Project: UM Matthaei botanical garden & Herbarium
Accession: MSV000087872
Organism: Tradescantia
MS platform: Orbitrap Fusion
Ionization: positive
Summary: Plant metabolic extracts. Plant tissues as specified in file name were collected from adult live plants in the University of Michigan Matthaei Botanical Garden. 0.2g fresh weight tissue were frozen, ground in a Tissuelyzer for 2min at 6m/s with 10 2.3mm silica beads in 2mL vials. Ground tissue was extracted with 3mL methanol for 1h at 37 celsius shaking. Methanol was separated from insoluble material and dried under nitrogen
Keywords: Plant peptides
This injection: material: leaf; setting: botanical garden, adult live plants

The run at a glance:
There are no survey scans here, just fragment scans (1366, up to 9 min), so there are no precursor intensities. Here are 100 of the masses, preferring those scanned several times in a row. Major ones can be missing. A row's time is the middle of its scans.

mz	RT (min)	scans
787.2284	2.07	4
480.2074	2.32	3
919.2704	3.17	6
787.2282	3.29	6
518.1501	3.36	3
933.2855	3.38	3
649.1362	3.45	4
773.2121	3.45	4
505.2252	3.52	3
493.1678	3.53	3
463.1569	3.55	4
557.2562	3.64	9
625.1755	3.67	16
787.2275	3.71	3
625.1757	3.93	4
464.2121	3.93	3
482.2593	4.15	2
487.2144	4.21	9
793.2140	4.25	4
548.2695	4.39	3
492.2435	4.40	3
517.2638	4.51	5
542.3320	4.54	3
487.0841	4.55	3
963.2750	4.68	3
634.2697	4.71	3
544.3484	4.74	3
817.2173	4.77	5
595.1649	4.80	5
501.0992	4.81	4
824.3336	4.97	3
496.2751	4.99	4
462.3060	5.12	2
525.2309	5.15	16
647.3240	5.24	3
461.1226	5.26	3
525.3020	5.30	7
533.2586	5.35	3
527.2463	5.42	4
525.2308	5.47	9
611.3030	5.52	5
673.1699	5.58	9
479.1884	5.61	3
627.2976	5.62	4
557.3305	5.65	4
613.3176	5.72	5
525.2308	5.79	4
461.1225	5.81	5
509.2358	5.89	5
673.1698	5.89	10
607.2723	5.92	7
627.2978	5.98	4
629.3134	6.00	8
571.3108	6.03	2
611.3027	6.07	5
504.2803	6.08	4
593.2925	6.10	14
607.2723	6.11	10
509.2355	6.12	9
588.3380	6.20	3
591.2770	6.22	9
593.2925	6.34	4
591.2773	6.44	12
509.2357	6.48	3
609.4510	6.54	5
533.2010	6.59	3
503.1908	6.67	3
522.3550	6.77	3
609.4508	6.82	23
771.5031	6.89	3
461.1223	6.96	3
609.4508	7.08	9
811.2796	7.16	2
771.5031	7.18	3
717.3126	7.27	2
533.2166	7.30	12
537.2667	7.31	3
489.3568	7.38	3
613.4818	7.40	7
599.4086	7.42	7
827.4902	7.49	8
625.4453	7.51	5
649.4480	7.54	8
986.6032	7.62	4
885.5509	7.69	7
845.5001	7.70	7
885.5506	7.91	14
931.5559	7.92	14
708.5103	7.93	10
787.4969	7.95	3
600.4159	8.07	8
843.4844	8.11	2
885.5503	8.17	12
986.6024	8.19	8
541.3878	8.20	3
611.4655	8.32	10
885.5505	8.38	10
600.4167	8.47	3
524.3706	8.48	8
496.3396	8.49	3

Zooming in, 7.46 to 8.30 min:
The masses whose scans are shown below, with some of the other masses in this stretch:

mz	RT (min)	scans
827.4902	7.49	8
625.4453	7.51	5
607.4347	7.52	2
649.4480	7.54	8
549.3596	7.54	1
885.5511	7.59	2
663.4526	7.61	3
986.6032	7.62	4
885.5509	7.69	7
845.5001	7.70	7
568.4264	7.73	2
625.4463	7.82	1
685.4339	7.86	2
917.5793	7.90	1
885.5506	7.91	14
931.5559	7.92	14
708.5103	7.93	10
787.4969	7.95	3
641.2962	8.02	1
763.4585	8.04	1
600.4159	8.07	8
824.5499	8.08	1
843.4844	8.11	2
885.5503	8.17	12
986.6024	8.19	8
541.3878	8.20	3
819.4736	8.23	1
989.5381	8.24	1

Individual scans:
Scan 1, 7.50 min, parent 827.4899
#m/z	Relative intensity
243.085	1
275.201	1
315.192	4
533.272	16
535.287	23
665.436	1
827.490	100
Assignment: Ion formula probably C45H72NaO12+.

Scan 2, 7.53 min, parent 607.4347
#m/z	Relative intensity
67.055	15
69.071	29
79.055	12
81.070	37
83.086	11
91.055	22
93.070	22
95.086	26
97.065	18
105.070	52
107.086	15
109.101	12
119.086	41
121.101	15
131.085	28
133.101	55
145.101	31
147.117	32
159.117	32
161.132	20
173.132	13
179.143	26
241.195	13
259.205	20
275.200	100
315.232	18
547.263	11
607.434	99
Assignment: Ion formula probably C37H60NaO5+. This ion alone may not settle the call. (p = 0.82).
Peak assignments: m/z 67.055 C5H7+ | m/z 69.071 C5H9+ | m/z 79.055 C6H7+ | m/z 81.070 C6H9+ | m/z 83.086 C6H11+ | m/z 91.055 C7H7+ | m/z 93.070 C7H9+ | m/z 95.086 C7H11+ | m/z 97.065 C6H9O+ | m/z 105.070 C8H9+ | m/z 107.086 C8H11+ | m/z 109.101 C8H13+ | m/z 119.086 C9H11+ | m/z 121.101 C9H13+ | m/z 131.085 C10H11+ | m/z 133.101 C10H13+ | m/z 145.101 C11H13+ | m/z 147.117 C11H15+ | m/z 159.117 C12H15+ | m/z 161.132 C12H17+ | m/z 173.132 C13H17+ | m/z 179.143 C12H19O+ | m/z 241.195 C18H25+ | m/z 315.232 C21H31O2+ | m/z 607.434 C37H60NaO5+ (precursor)

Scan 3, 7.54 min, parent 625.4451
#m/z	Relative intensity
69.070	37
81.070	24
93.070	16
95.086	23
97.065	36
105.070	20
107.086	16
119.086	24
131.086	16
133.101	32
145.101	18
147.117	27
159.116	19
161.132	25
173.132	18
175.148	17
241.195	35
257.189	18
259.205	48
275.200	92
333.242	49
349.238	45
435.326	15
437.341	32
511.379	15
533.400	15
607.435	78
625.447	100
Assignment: Ion formula probably C39H61O6+. (p = 0.81).
Peak assignments: m/z 69.070 C5H9+ | m/z 81.070 C6H9+ | m/z 93.070 C7H9+ | m/z 95.086 C7H11+ | m/z 97.065 C6H9O+ | m/z 105.070 C8H9+ | m/z 107.086 C8H11+ | m/z 119.086 C9H11+ | m/z 131.086 C10H11+ | m/z 133.101 C10H13+ | m/z 145.101 C11H13+ | m/z 147.117 C11H15+ | m/z 159.116 C12H15+ | m/z 161.132 C12H17+ | m/z 173.132 C13H17+ | m/z 175.148 C13H19+ | m/z 241.195 C18H25+ | m/z 259.205 C18H27O+ | m/z 275.200 C18H27O2+ | m/z 349.238 C21H33O4+ | m/z 435.326 C30H43O2+ (loss of C9H18O4) | m/z 511.379 C33H51O4+ (loss of C6H10O2) | m/z 533.400 C36H53O3+ (loss of C3H8O3) | m/z 607.435 C39H59O5+ (loss of H2O) | m/z 625.447 C39H61O6+ (precursor)

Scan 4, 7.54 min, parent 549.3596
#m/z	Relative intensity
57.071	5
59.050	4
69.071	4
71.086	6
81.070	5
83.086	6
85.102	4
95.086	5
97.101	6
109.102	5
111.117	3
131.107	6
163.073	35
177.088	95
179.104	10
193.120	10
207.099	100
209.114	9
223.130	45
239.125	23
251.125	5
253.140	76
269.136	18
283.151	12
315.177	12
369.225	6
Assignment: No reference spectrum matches. Formula: undetermined. Small ions: 131.107 C7H15O2+, 97.101 C7H13+, 83.086 C6H11+, 81.070 C6H9+, 71.086 C5H11+.

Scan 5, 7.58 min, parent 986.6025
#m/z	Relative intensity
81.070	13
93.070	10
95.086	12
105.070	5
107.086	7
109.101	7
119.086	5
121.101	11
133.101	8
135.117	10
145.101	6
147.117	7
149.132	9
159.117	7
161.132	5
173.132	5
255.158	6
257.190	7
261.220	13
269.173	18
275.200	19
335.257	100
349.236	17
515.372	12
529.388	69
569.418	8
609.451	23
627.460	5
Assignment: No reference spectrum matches. Formula: undetermined. Small ions: 161.132 C12H17+, 135.117 C10H15+, 121.101 C9H13+, 109.101 C8H13+, 107.086 C8H11+, 95.086 C7H11+, 93.070 C7H9+, 81.070 C6H9+.

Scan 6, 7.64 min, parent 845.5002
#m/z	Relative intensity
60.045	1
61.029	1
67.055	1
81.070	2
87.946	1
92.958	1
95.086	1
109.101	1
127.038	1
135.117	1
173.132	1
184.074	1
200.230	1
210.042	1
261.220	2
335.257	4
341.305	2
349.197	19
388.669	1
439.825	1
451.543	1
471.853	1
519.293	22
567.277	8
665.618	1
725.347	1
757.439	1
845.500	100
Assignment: Ion formula probably C45H74NaO13+. This ion alone may not settle the call.

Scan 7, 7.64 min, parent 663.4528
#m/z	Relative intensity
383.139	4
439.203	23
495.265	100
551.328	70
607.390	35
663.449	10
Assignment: [M+H]+ of C42H63O4P, probably Tris(2,4-di-tert-butylphenyl)phosphate, CC(C)(C)c1ccc(OP(=O)(Oc2ccc(C(C)(C)C)cc2C(C)(C)C)Oc2ccc(C(C)(C)C)cc2C(C)(C)C)c(C(C)(C)C)c1.

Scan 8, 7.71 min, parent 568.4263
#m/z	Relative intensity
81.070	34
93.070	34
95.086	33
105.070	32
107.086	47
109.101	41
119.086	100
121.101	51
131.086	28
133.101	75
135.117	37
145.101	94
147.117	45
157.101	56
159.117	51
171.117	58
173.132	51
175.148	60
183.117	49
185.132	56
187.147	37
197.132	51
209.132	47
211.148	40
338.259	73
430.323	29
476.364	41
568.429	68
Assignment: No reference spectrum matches. Formula: undetermined. Small ions: 173.132 C13H17+, 159.117 C12H15+, 157.101 C12H13+, 147.117 C11H15+, 135.117 C10H15+, 133.101 C10H13+, 131.086 C10H11+, 121.101 C9H13+, 119.086 C9H11+, 109.101 C8H13+, 107.086 C8H11+, 105.070 C8H9+, 95.086 C7H11+, 93.070 C7H9+, 81.070 C6H9+.

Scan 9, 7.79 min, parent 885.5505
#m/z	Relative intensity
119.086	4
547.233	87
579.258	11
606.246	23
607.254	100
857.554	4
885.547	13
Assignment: Ion formula probably C55H73N4O6+.

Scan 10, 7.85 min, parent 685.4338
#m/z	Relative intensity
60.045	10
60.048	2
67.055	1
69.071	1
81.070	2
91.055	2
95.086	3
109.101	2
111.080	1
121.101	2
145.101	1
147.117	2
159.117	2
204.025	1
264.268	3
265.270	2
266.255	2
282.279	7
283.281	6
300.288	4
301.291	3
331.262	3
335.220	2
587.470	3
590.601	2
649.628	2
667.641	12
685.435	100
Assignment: Composition C42H63NaO4P+; not identified further. This ion alone may not settle the call.

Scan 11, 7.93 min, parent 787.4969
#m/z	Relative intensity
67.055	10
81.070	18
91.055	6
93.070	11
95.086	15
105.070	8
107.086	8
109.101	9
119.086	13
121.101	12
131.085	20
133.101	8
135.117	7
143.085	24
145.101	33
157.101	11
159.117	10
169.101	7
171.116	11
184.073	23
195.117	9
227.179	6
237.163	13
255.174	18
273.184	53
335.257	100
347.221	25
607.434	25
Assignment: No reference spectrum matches. Formula: undetermined. Precursor loses C6H12O6 to 607.434. Small ions: 143.085 C11H11+, 135.117 C10H15+, 133.101 C10H13+, 131.085 C10H11+, 121.101 C9H13+, 119.086 C9H11+, 109.101 C8H13+, 107.086 C8H11+, 105.070 C8H9+, 95.086 C7H11+, 93.070 C7H9+, 91.055 C7H7+, 81.070 C6H9+.

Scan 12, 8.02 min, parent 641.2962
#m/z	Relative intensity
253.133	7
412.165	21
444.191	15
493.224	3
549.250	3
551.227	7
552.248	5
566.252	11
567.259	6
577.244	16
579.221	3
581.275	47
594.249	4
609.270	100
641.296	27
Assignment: C36H41N4O7+; most likely C36H40N4O7 as [M+H]+. No structure assigned.

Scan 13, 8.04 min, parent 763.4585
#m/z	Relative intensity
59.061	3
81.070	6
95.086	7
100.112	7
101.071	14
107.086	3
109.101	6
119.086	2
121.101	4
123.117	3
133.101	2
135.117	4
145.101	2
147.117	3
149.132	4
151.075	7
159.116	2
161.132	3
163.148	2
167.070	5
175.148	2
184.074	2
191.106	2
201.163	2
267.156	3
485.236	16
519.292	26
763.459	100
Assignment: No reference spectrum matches. Formula: undetermined. Small ions: 149.132 C11H17+, 147.117 C11H15+, 145.101 C11H13+, 135.117 C10H15+, 123.117 C9H15+, 121.101 C9H13+, 119.086 C9H11+, 109.101 C8H13+, 107.086 C8H11+, 101.071 C4H9N2O+, 100.112 C6H14N+, 95.086 C7H11+, 81.070 C6H9+.

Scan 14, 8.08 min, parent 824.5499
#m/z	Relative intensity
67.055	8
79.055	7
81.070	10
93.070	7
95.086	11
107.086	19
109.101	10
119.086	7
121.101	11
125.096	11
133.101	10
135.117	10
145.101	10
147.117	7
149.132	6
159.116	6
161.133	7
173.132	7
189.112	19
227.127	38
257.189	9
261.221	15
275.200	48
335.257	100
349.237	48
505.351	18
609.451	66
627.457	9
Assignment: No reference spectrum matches. Formula: undetermined. Small ions: 173.132 C13H17+, 161.133 C12H17+, 147.117 C11H15+, 145.101 C11H13+, 135.117 C10H15+, 133.101 C10H13+, 125.096 C8H13O+, 121.101 C9H13+, 119.086 C9H11+, 109.101 C8H13+, 107.086 C8H11+, 95.086 C7H11+, 93.070 C7H9+, 81.070 C6H9+, 79.055 C6H7+, 67.055 C5H7+.

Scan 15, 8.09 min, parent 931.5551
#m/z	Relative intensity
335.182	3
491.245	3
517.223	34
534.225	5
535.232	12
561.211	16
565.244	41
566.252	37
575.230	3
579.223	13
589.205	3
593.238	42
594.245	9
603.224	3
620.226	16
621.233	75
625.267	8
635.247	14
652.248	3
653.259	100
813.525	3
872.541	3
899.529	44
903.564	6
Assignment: Ion formula probably C56H75N4O8+.

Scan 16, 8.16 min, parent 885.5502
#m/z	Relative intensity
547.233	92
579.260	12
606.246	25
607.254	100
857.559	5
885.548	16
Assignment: Ion formula probably C55H73N4O6+.

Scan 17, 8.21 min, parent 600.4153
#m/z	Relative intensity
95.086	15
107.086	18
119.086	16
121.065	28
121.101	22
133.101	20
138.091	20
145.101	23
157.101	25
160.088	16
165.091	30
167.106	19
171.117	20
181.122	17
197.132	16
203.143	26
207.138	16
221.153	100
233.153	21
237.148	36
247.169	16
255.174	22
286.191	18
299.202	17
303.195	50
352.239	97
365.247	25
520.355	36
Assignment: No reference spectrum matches. Formula: undetermined. Small ions: 138.091 C8H12NO+, 133.101 C10H13+, 121.101 C9H13+, 121.065 C8H9O+, 119.086 C9H11+, 107.086 C8H11+, 95.086 C7H11+.

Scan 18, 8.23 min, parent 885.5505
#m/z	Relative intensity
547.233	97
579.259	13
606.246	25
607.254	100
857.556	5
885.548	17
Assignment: Ion formula probably C55H73N4O6+.

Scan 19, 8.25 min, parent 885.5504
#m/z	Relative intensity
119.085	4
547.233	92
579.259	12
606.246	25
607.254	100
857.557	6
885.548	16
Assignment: Ion formula probably C55H73N4O6+.

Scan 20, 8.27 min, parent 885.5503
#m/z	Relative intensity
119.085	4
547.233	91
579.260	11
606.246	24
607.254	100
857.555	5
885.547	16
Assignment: Ion formula probably C55H73N4O6+.

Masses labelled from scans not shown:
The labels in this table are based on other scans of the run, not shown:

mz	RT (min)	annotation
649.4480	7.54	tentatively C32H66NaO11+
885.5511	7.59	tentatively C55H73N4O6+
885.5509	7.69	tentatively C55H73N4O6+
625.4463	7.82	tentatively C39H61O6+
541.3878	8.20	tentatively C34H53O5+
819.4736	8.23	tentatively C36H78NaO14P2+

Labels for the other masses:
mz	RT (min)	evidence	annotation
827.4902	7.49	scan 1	tentatively C45H72NaO12+
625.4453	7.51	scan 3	tentatively C39H61O6+
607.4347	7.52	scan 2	tentatively C37H60NaO5+
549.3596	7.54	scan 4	not assigned
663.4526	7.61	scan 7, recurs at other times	likely Tris(2,4-di-tert-butylphenyl)phosphate, C42H63O4P [M+H]+, usually a lab contaminant (perhaps background, or a peak's tail)
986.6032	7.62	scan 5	not assigned
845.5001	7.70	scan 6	tentatively C45H74NaO13+
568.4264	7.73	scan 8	not assigned
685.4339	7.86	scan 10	probably C42H63NaO4P+
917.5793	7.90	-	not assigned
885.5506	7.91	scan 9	tentatively C55H73N4O6+
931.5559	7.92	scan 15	tentatively C56H75N4O8+
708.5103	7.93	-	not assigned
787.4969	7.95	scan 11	not assigned
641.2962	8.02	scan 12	probably C36H40N4O7 [M+H]+
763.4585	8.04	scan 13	not assigned
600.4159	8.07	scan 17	not assigned
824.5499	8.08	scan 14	not assigned
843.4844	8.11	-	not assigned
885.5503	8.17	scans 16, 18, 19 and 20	tentatively C55H73N4O6+
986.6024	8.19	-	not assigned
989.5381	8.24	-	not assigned